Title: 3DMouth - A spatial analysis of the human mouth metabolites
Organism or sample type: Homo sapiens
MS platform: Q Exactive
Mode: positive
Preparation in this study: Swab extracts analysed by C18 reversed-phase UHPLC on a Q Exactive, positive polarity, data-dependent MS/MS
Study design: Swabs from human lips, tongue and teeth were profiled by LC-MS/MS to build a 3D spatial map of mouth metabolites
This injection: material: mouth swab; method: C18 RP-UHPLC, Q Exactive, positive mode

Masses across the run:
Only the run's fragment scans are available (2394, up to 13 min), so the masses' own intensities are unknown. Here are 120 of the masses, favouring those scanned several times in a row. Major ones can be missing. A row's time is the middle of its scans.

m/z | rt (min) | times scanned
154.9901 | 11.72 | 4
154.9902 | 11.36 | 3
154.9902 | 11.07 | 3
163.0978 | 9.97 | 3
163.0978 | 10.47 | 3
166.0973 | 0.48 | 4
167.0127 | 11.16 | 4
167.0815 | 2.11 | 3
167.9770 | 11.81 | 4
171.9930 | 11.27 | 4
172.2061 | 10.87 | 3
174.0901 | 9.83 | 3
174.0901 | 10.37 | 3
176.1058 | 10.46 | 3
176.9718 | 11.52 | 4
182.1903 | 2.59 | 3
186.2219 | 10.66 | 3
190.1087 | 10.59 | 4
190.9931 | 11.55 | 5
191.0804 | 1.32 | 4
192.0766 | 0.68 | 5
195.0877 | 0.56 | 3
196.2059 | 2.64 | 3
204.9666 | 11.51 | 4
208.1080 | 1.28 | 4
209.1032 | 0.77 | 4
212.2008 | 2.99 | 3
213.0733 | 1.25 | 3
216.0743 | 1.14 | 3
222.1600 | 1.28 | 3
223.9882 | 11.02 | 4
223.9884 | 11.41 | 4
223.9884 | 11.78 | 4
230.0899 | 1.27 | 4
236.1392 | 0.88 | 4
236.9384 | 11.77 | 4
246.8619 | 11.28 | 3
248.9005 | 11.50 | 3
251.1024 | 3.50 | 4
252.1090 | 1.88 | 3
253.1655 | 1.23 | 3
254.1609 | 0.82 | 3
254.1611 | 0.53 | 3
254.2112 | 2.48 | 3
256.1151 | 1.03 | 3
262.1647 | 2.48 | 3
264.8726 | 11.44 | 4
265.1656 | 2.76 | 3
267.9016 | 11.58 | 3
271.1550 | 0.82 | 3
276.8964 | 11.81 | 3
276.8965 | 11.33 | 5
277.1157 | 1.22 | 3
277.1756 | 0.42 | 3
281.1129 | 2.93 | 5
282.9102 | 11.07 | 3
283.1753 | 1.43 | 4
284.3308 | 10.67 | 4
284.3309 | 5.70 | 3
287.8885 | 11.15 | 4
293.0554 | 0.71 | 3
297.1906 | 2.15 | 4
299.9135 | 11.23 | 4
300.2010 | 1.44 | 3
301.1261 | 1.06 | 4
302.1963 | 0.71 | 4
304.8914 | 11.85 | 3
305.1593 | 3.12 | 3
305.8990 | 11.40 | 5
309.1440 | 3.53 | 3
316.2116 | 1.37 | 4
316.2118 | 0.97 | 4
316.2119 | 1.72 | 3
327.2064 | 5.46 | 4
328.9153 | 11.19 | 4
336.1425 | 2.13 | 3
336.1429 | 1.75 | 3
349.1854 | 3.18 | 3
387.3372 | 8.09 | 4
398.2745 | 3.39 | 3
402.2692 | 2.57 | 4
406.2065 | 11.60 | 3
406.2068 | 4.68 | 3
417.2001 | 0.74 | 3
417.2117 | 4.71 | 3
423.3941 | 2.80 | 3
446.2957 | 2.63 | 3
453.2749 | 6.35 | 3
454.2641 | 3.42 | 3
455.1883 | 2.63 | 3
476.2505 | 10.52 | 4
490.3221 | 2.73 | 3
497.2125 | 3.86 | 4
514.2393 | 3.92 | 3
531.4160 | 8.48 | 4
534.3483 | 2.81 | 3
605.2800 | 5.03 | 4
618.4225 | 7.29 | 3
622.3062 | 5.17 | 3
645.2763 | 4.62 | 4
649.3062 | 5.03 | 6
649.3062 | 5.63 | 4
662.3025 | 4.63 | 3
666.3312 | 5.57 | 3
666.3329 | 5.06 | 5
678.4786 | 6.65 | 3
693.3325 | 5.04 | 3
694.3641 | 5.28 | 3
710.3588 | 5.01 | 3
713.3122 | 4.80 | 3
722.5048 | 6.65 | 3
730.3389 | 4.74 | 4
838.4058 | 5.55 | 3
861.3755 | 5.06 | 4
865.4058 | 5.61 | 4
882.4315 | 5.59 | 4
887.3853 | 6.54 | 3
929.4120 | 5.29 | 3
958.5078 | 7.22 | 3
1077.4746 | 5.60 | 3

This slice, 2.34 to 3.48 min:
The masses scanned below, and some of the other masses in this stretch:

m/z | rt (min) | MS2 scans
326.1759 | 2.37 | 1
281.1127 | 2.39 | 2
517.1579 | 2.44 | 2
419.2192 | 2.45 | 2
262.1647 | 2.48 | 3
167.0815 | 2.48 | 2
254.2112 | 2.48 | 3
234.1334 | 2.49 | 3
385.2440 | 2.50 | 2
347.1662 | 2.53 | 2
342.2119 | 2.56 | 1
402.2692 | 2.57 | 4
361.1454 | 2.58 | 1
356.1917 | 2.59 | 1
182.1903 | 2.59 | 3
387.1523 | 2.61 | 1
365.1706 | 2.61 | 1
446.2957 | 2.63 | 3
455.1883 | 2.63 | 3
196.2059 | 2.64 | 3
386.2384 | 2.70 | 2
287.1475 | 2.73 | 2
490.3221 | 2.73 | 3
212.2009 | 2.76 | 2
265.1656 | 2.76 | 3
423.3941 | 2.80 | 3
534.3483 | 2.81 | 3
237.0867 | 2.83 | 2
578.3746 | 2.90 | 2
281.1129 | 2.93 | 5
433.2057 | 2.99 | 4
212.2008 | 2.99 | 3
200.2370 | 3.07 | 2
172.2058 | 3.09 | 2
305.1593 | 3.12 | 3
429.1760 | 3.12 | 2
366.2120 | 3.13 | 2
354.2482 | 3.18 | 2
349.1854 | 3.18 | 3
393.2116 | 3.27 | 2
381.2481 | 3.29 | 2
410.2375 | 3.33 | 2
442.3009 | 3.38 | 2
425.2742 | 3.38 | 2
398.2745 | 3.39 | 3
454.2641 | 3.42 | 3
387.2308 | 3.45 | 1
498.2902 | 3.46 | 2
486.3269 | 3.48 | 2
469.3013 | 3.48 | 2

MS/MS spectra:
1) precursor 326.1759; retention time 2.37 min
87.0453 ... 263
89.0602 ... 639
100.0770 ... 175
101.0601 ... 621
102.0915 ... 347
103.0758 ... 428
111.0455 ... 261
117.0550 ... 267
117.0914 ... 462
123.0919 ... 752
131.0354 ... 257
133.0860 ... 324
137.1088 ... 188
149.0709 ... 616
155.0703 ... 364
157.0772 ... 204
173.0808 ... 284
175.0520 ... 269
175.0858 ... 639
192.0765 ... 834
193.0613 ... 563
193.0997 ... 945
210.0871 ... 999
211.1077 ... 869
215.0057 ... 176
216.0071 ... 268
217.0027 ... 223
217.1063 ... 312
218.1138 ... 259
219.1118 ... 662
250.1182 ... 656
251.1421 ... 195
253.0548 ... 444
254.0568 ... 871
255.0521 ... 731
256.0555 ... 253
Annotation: Neutral losses: C2H5NO2 to 251.1421. By mass alone: 137.1088 C8H13N2+, 123.0919 C7H11N2+, 117.0550 C5H9O3+, 111.0455 C6H7O2+, 100.0770 C5H10NO+, 89.0602 C4H9O2+, 87.0453 C4H7O2+.

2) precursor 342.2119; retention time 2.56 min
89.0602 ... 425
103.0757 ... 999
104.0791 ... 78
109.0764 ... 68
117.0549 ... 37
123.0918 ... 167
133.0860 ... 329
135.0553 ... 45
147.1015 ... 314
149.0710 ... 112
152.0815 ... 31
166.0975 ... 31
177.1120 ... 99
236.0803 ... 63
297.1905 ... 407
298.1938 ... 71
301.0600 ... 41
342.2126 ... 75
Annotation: [M+NH4]+ of C14H28O8; a weak lead is COCCOCCOCCOCCOCCOCCOC=O or something close to it.
Assigned peaks:
m/z 342.2126 precursor
m/z 297.1905 C13H29O7+ (loss of CH3NO)
m/z 177.1120 C8H17O4+ (loss of C6H15NO4)
m/z 147.1015 C7H15O3+ (loss of C7H17NO5)
m/z 103.0757 C5H11O2+
m/z 89.0602 C4H9O2+
Ranked candidates for C14H28O8 [M+NH4]+:
COCCOCCOCCOCCOCCOCCOC=O: 33%
something else: 67%

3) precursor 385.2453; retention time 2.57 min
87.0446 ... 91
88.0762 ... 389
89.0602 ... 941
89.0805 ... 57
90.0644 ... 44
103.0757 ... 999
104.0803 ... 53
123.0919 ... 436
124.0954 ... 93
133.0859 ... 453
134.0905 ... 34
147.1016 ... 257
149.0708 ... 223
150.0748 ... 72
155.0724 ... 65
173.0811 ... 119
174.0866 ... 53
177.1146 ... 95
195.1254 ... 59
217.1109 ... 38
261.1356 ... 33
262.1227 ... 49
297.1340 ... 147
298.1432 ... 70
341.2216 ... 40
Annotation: [M+H]+ of C17H36O9; a weak lead is COCCOCCOCCOCCOCCOCCOCCOCCO or something close to it.
Assigned peaks:
m/z 173.0811 C8H13O4+
m/z 147.1016 C7H15O3+
m/z 103.0757 C5H11O2+
m/z 89.0602 C4H9O2+
m/z 87.0446 C4H7O2+
Ranked candidates for C17H36O9 [M+H]+:
COCCOCCOCCOCCOCCOCCOCCOCCO: 35%
something else: 65%

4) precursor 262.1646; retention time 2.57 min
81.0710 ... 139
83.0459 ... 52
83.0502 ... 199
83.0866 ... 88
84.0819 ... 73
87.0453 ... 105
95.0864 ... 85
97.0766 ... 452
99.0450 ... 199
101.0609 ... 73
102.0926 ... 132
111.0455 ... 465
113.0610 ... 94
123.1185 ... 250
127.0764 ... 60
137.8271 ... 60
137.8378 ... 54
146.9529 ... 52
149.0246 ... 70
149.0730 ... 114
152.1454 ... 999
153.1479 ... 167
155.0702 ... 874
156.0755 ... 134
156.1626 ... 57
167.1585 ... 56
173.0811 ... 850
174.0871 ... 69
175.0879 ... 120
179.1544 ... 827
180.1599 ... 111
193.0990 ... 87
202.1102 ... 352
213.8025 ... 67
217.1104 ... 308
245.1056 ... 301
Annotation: Likely formula C12H20O5 ([M+NH4]+, ion C12H24NO5+). Much of the strong signal is not assigned to this ion.

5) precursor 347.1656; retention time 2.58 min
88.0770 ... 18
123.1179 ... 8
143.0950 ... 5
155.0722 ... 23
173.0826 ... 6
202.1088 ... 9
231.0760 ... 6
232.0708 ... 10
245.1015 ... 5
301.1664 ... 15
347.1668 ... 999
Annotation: Appears at about the same time as scan 2, and the two masses fit one molecule, C14H28O8, as [M+NH4]+ there and [M+Na]+ here. So this ion is probably C14H28NaO8+.

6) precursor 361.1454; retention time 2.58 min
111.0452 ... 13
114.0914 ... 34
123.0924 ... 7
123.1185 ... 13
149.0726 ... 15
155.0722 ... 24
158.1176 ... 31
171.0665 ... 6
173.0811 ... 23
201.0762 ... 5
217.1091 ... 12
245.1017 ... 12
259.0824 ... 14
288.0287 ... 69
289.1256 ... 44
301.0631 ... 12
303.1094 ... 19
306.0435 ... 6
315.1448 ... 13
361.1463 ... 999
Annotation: Tentative composition C14H26NaO9+. A better scan would help confirm this.

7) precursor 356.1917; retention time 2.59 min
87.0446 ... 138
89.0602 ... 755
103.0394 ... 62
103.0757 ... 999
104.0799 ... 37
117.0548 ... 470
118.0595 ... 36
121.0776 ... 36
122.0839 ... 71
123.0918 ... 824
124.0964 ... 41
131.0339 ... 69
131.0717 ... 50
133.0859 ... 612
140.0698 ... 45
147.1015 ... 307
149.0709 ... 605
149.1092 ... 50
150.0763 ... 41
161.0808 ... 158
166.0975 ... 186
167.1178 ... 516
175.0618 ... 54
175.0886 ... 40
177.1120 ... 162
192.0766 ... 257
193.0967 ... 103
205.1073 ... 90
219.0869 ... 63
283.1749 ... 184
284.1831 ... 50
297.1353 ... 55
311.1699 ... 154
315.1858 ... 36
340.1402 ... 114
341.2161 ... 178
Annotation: Likely formula C14H26O9 ([M+NH4]+, ion C14H30NO9+).
Assigned peaks:
m/z 311.1699 C13H27O8+ (loss of CH3NO)
m/z 283.1749 C12H27O7+ (loss of C2H3NO2)
m/z 205.1073 C9H17O5+ (loss of C5H13NO4)
m/z 177.1120 C8H17O4+ (loss of C6H13NO5)
m/z 175.0618 C7H11O5+
m/z 161.0808 C7H13O4+ (loss of C7H17NO5)
m/z 147.1015 C7H15O3+
m/z 131.0717 C6H11O3+
m/z 131.0339 C5H7O4+
m/z 117.0548 C5H9O3+
m/z 103.0757 C5H11O2+
m/z 103.0394 C4H7O3+
m/z 89.0602 C4H9O2+
m/z 87.0446 C4H7O2+

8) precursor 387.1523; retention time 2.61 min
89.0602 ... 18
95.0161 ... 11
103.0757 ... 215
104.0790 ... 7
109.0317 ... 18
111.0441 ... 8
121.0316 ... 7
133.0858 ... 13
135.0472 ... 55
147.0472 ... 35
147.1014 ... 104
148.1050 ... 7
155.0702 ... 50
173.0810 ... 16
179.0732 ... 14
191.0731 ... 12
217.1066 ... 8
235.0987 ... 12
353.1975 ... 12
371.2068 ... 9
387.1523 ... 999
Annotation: Tentative composition C18H24N2NaO6+. This ion alone may not settle the call.
Assigned peaks:
m/z 387.1523 precursor
m/z 235.0987 C13H15O4+ (loss of C5H9N2NaO2)
m/z 173.0810 C8H13O4+
m/z 147.1014 C7H15O3+
m/z 103.0757 C5H11O2+
m/z 89.0602 C4H9O2+

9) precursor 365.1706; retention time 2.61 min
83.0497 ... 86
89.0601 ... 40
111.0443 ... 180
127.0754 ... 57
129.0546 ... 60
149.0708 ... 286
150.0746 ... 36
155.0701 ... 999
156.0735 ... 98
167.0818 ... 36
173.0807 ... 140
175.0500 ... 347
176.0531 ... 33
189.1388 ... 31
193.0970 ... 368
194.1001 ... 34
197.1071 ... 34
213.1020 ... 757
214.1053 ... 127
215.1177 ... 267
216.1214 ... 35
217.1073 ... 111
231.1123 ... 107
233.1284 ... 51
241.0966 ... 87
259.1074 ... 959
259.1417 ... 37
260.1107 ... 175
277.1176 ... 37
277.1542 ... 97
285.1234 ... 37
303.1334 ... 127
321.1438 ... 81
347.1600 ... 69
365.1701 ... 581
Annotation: Likely formula C18H24N2O6 ([M+H]+, ion C18H25N2O6+).
Assigned peaks:
m/z 365.1701 precursor
m/z 347.1600 C18H23N2O5+ (loss of H2O)
m/z 321.1438 C16H21N2O5+ (loss of C2H4O)
m/z 303.1334 C16H19N2O4+ (loss of C2H6O2)
m/z 277.1542 C15H21N2O3+ (loss of C3H4O3)
m/z 259.1074 C14H15N2O3+ (loss of C4H10O3)
m/z 233.1284 C13H17N2O2+ (loss of C5H8O4)
m/z 231.1123 C13H15N2O2+ (loss of C5H10O4)
m/z 217.1073 C10H17O5+ (loss of C8H8N2O)
m/z 215.1177 C13H15N2O+ (loss of C5H10O5)
m/z 213.1020 C13H13N2O+ (loss of C5H12O5)
m/z 193.0970 C10H13N2O2+ (loss of C8H12O4)
m/z 175.0500 C9H7N2O2+ (loss of C9H18O4)
m/z 173.0807 C8H13O4+ (loss of C10H12N2O2)
m/z 149.0708 C8H9N2O+
m/z 129.0546 C6H9O3+
m/z 127.0754 C7H11O2+
m/z 111.0443 C6H7O2+
m/z 83.0497 C5H7O+

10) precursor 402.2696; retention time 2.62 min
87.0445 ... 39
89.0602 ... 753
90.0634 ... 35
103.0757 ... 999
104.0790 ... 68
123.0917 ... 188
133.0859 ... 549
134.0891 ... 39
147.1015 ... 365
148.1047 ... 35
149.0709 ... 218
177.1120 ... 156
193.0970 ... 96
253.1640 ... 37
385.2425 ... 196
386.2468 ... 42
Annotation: [M+NH4]+ of C17H36O9, probably COCCOCCOCCOCCOCCOCCOCCOCCO.
Assigned peaks:
m/z 385.2425 C17H37O9+ (loss of NH3)
m/z 177.1120 C8H17O4+
m/z 147.1015 C7H15O3+
m/z 103.0757 C5H11O2+
m/z 89.0602 C4H9O2+
Ranked candidates for C17H36O9 [M+NH4]+:
COCCOCCOCCOCCOCCOCCOCCOCCO: 76%
something else: 24%

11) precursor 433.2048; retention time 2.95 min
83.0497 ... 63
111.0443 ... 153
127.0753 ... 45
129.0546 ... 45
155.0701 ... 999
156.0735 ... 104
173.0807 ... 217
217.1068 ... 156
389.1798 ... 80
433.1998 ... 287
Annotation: [M+H]+ of C20H32O10; best candidate, uncertain: 1,4,7,14,17,20-hexaoxacyclohexacosane-8,13,21,26-tetrone, O=C1CCCCC(=O)OCCOCCOC(=O)CCCCC(=O)OCCOCCO1.
Assigned peaks:
m/z 389.1798 C18H29O9+ (loss of C2H4O)
m/z 217.1068 C10H17O5+
m/z 173.0807 C8H13O4+
m/z 129.0546 C6H9O3+
m/z 127.0753 C7H11O2+
m/z 111.0443 C6H7O2+
m/z 83.0497 C5H7O+
Ranked candidates for C20H32O10 [M+H]+:
1,4,7,14,17,20-hexaoxacyclohexacosane-8,13,21,26-tetrone, O=C1CCCCC(=O)OCCOCCOC(=O)CCCCC(=O)OCCOCCO1: 67%
something else: 33%

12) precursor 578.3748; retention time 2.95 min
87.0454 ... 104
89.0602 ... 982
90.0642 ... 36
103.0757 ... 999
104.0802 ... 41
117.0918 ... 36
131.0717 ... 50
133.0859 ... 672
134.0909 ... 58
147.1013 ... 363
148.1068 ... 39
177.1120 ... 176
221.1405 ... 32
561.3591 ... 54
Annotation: [M+NH4]+ of C25H52O13, probably COCCOCCOCCOCCOCCOCCOCCOCCOCCOCCOCCOCCO. Likely class: Organooxygen compounds.
Assigned peaks:
m/z 177.1120 C8H17O4+
m/z 147.1013 C7H15O3+
m/z 131.0717 C6H11O3+
m/z 103.0757 C5H11O2+
m/z 89.0602 C4H9O2+
m/z 87.0454 C4H7O2+
Ranked candidates for C25H52O13 [M+NH4]+:
COCCOCCOCCOCCOCCOCCOCCOCCOCCOCCOCCOCCO: 70%
something else: 30%

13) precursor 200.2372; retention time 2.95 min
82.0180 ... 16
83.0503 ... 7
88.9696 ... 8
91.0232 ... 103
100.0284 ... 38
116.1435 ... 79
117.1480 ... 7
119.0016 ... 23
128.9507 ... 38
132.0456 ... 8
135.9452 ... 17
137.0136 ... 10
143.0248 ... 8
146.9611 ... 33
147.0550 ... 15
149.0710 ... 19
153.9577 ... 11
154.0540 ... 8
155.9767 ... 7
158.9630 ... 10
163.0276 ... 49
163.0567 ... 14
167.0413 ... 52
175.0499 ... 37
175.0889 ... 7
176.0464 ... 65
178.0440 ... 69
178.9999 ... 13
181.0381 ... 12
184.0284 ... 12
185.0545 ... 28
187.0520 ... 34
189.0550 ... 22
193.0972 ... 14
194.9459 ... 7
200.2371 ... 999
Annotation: Tentative composition C13H30N+.

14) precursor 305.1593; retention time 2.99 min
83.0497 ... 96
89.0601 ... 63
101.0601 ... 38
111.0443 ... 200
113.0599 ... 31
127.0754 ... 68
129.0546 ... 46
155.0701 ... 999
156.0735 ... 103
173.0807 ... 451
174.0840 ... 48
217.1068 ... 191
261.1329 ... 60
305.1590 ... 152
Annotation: Likely formula C14H24O7 ([M+H]+, ion C14H25O7+).
Assigned peaks:
m/z 305.1590 precursor
m/z 261.1329 C12H21O6+ (loss of C2H4O)
m/z 217.1068 C10H17O5+ (loss of C4H8O2)
m/z 173.0807 C8H13O4+ (loss of C6H12O3)
m/z 129.0546 C6H9O3+ (loss of C8H16O4)
m/z 127.0754 C7H11O2+ (loss of C7H14O5)
m/z 111.0443 C6H7O2+ (loss of C8H18O5)
m/z 89.0601 C4H9O2+
m/z 83.0497 C5H7O+
Ranked candidates:
1,4,7,10,13-pentaoxacyclononadecane-14,19-dione, O=C1CCCCC(=O)OCCOCCOCCOCCO1 as [M+H]+: 37%
bis[2-(2-hydroxyethoxy)ethyl] hexanedioate, O=C(CCCCC(=O)OCCOCCO)OCCOCCO as [M+H-H2O]+: 8%
something else: 55%

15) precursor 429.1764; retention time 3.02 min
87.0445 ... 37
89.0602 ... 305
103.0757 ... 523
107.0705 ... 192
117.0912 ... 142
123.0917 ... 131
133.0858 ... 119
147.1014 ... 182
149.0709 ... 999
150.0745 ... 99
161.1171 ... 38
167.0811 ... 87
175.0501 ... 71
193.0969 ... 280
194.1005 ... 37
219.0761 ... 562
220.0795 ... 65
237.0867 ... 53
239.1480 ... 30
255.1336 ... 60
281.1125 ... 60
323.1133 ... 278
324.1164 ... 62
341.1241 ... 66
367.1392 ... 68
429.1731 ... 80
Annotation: Tentative composition C21H25N4O6+.
Assigned peaks:
m/z 429.1731 precursor
m/z 367.1392 C19H19N4O4+ (loss of C2H6O2)
m/z 341.1241 C17H17N4O4+ (loss of C4H8O2)
m/z 323.1133 C17H15N4O3+ (loss of C4H10O3)
m/z 281.1125 C13H17N2O5+ (loss of C8H8N2O)
m/z 255.1336 C12H19N2O4+ (loss of C9H6N2O2)
m/z 237.0867 C11H13N2O4+ (loss of C10H12N2O2)
m/z 219.0761 C11H11N2O3+
m/z 193.0969 C10H13N2O2+
m/z 175.0501 C9H7N2O2+
m/z 167.0811 C8H11N2O2+
m/z 149.0709 C8H9N2O+
m/z 147.1014 C7H15O3+
m/z 123.0917 C7H11N2+
m/z 117.0912 C6H13O2+
m/z 107.0705 C4H11O3+
m/z 103.0757 C5H11O2+
Ranked candidates for C21H24N4O6 [M+H]+:
Cc1ccc(NC(=O)Nc2ccc(C)c(NC(=O)OCCOCCO)c2)cc1N=C=O (in silico): 14%
something else: 86%

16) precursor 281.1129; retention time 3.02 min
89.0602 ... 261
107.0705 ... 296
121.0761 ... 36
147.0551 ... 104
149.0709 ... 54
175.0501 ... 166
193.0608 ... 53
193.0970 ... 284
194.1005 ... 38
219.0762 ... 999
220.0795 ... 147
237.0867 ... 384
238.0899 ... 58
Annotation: Tentative composition C13H17N2O5+. Likely class: Benzene and substituted derivatives. A better scan would help confirm this.
Assigned peaks:
m/z 237.0867 C11H13N2O4+ (loss of C2H4O)
m/z 219.0762 C11H11N2O3+ (loss of C2H6O2)
m/z 193.0970 C10H13N2O2+ (loss of C3H4O3)
m/z 193.0608 C9H9N2O3+ (loss of C4H8O2)
m/z 175.0501 C9H7N2O2+ (loss of C4H10O3)
m/z 149.0709 C8H9N2O+ (loss of C5H8O4)
m/z 147.0551 C8H7N2O+ (loss of C5H10O4)
m/z 107.0705 C4H11O3+ (loss of C9H6N2O2)
m/z 89.0602 C4H9O2+ (loss of C9H8N2O3)
Ranked candidates:
Cc1ccc(NC(=O)OCCO)cc1NC(=O)OCCO as [M+H-H2O]+: 27%
C=COC(=O)Nc1cc(NC(=O)OCCO)ccc1C as [M+H]+ (in silico): 3%
something else: 70%

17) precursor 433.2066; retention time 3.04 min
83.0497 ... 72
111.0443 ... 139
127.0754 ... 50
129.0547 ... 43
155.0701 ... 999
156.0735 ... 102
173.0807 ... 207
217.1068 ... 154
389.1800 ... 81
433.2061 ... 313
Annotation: [M+H]+ of C20H32O10; best candidate, uncertain: 1,4,7,14,17,20-hexaoxacyclohexacosane-8,13,21,26-tetrone, O=C1CCCCC(=O)OCCOCCOC(=O)CCCCC(=O)OCCOCCO1.
Assigned peaks:
m/z 433.2061 precursor
m/z 389.1800 C18H29O9+ (loss of C2H4O)
m/z 217.1068 C10H17O5+
m/z 173.0807 C8H13O4+
m/z 129.0547 C6H9O3+
m/z 127.0754 C7H11O2+
m/z 111.0443 C6H7O2+
m/z 83.0497 C5H7O+
Ranked candidates for C20H32O10 [M+H]+:
1,4,7,14,17,20-hexaoxacyclohexacosane-8,13,21,26-tetrone, O=C1CCCCC(=O)OCCOCCOC(=O)CCCCC(=O)OCCOCCO1: 67%
something else: 33%

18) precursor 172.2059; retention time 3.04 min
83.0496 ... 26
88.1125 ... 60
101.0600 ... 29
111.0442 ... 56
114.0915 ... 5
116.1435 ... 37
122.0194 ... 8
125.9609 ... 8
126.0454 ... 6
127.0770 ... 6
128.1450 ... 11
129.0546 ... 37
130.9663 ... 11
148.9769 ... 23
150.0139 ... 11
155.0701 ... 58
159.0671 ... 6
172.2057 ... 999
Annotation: Tentative composition C11H26N+. The call may need more than this one scan.

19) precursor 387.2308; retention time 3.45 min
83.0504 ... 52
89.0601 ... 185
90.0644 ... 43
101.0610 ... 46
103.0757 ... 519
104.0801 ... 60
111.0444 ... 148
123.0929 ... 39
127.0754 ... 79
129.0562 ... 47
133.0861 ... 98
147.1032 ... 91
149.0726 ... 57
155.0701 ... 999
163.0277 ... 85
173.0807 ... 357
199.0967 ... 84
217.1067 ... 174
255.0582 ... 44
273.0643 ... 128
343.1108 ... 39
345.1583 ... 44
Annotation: Tentative formulas, best first: C19H35N2O4S+ 0.15. By mass alone: 89.0601 C4H9O2+, 83.0504 C5H7O+.

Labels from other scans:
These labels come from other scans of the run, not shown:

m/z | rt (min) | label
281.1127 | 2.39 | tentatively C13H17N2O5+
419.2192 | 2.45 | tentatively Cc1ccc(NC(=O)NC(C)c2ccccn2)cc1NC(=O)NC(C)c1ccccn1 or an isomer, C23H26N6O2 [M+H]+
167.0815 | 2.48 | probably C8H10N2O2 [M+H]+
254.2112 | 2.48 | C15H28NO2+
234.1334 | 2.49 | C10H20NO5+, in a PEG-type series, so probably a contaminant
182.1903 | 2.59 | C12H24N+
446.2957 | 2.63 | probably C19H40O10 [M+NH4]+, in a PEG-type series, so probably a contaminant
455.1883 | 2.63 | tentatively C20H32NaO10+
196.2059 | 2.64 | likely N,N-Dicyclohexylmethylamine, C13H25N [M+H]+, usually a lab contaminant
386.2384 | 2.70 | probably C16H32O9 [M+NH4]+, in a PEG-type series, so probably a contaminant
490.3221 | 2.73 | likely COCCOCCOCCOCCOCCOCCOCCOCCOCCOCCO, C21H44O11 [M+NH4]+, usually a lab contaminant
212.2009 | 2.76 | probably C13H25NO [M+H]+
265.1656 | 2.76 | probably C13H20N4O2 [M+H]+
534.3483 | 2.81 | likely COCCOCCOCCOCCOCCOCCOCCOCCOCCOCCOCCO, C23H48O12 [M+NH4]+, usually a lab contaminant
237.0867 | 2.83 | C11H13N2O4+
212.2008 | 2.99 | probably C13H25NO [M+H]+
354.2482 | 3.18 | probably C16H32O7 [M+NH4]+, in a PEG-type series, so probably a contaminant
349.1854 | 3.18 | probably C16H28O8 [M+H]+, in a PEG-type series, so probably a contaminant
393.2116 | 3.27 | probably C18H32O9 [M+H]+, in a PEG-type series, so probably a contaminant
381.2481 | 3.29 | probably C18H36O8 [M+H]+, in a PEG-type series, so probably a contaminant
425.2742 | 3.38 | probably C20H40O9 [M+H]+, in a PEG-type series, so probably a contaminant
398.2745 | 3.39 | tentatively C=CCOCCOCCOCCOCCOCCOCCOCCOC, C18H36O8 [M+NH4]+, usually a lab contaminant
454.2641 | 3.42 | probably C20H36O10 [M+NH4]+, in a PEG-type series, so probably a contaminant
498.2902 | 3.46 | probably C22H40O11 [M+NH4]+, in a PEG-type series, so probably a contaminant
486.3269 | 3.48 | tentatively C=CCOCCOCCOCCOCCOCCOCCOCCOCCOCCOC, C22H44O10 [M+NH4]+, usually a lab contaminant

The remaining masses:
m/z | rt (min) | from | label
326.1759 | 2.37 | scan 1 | unknown
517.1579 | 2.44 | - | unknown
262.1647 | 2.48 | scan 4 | probably C12H20O5 [M+NH4]+ (the spectrum may be mixed), in a PEG-type series, so probably a contaminant
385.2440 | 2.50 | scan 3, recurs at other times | tentatively COCCOCCOCCOCCOCCOCCOCCOCCO or an isomer, C17H36O9 [M+H]+, usually a lab contaminant (perhaps background, or a peak's tail)
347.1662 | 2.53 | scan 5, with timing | probably [M+Na]+ of the molecule that gives 342.2119 (tentatively COCCOCCOCCOCCOCCOCCOC=O or an isomer), usually a lab contaminant
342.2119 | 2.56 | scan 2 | tentatively COCCOCCOCCOCCOCCOCCOC=O or an isomer, C14H28O8 [M+NH4]+, usually a lab contaminant
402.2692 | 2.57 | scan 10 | likely COCCOCCOCCOCCOCCOCCOCCOCCO, C17H36O9 [M+NH4]+, usually a lab contaminant
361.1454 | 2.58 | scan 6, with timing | probably [M+Na]+ of the molecule that gives 356.1917 (C14H26O9)
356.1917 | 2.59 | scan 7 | probably C14H26O9 [M+NH4]+
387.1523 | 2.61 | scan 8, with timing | probably [M+Na]+ of the molecule that gives 365.1706 (C18H24N2O6)
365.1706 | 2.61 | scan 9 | probably C18H24N2O6 [M+H]+
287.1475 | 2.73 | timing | probably [M+Na]+ of the molecule that gives 265.1656 (C13H20N4O2)
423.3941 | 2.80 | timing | probably [2M+H]+ of the molecule that gives 212.2009 (C13H25NO)
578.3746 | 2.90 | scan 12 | likely COCCOCCOCCOCCOCCOCCOCCOCCOCCOCCOCCOCCO, C25H52O13 [M+NH4]+, usually a lab contaminant
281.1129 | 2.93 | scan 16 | tentatively C13H17N2O5+
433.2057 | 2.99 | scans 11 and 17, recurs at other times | tentatively 1,4,7,14,17,20-hexaoxacyclohexacosane-8,13,21,26-tetrone, C20H32O10 [M+H]+, usually a lab contaminant (perhaps background, or a peak's tail)
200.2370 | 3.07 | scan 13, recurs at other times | tentatively C13H30N+ (perhaps background, or a peak's tail)
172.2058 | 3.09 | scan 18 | tentatively C11H26N+
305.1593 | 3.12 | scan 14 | probably C14H24O7 [M+H]+, in a PEG-type series, so probably a contaminant
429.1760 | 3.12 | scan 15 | tentatively C21H25N4O6+
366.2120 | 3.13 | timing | probably [M+NH4]+ of the molecule that gives 349.1854 (C16H28O8), in a PEG-type series, so probably a contaminant
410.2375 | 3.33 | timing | probably [M+NH4]+ of the molecule that gives 393.2116 (C18H32O9), in a PEG-type series, so probably a contaminant
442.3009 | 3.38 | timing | probably [M+NH4]+ of the molecule that gives 425.2742 (C20H40O9), in a PEG-type series, so probably a contaminant
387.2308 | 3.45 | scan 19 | unknown
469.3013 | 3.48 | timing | probably [M+H]+ of the molecule that gives 486.3269 (tentatively C=CCOCCOCCOCCOCCOCCOCCOCCOCCOCCOC), usually a lab contaminant

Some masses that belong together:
- At 2.56 min, 2 masses probably come from one molecule, tentatively COCCOCCOCCOCCOCCOCCOC=O or an isomer (C14H28O8), usually a lab contaminant: 342.2119 [M+NH4]+ and 347.1662 [M+Na]+.
- At 2.59 min, 2 masses probably come from one molecule, C14H26O9: 356.1917 [M+NH4]+ and 361.1454 [M+Na]+.
- At 2.61 min, 2 masses probably come from one molecule, C18H24N2O6: 365.1706 [M+H]+ and 387.1523 [M+Na]+.
- At 2.76 min, 2 masses probably come from one molecule, C13H25NO: 212.2009 [M+H]+ and 423.3941 [2M+H]+.
- At 2.76 min, 2 masses probably come from one molecule, C13H20N4O2: 265.1656 [M+H]+ and 287.1475 [M+Na]+.
- At 3.18 min, 2 masses probably come from one molecule, C16H28O8, in a PEG-type series, so probably a contaminant: 349.1854 [M+H]+ and 366.2120 [M+NH4]+.
- At 3.27 min, 2 masses probably come from one molecule, C18H32O9, in a PEG-type series, so probably a contaminant: 393.2116 [M+H]+ and 410.2375 [M+NH4]+.
- At 3.38 min, 2 masses probably come from one molecule, C20H40O9, in a PEG-type series, so probably a contaminant: 425.2742 [M+H]+ and 442.3009 [M+NH4]+.
- At 3.48 min, 2 masses probably come from one molecule, tentatively C=CCOCCOCCOCCOCCOCCOCCOCCOCCOCCOC (C22H44O10), usually a lab contaminant: 486.3269 [M+NH4]+ and 469.3013 [M+H]+.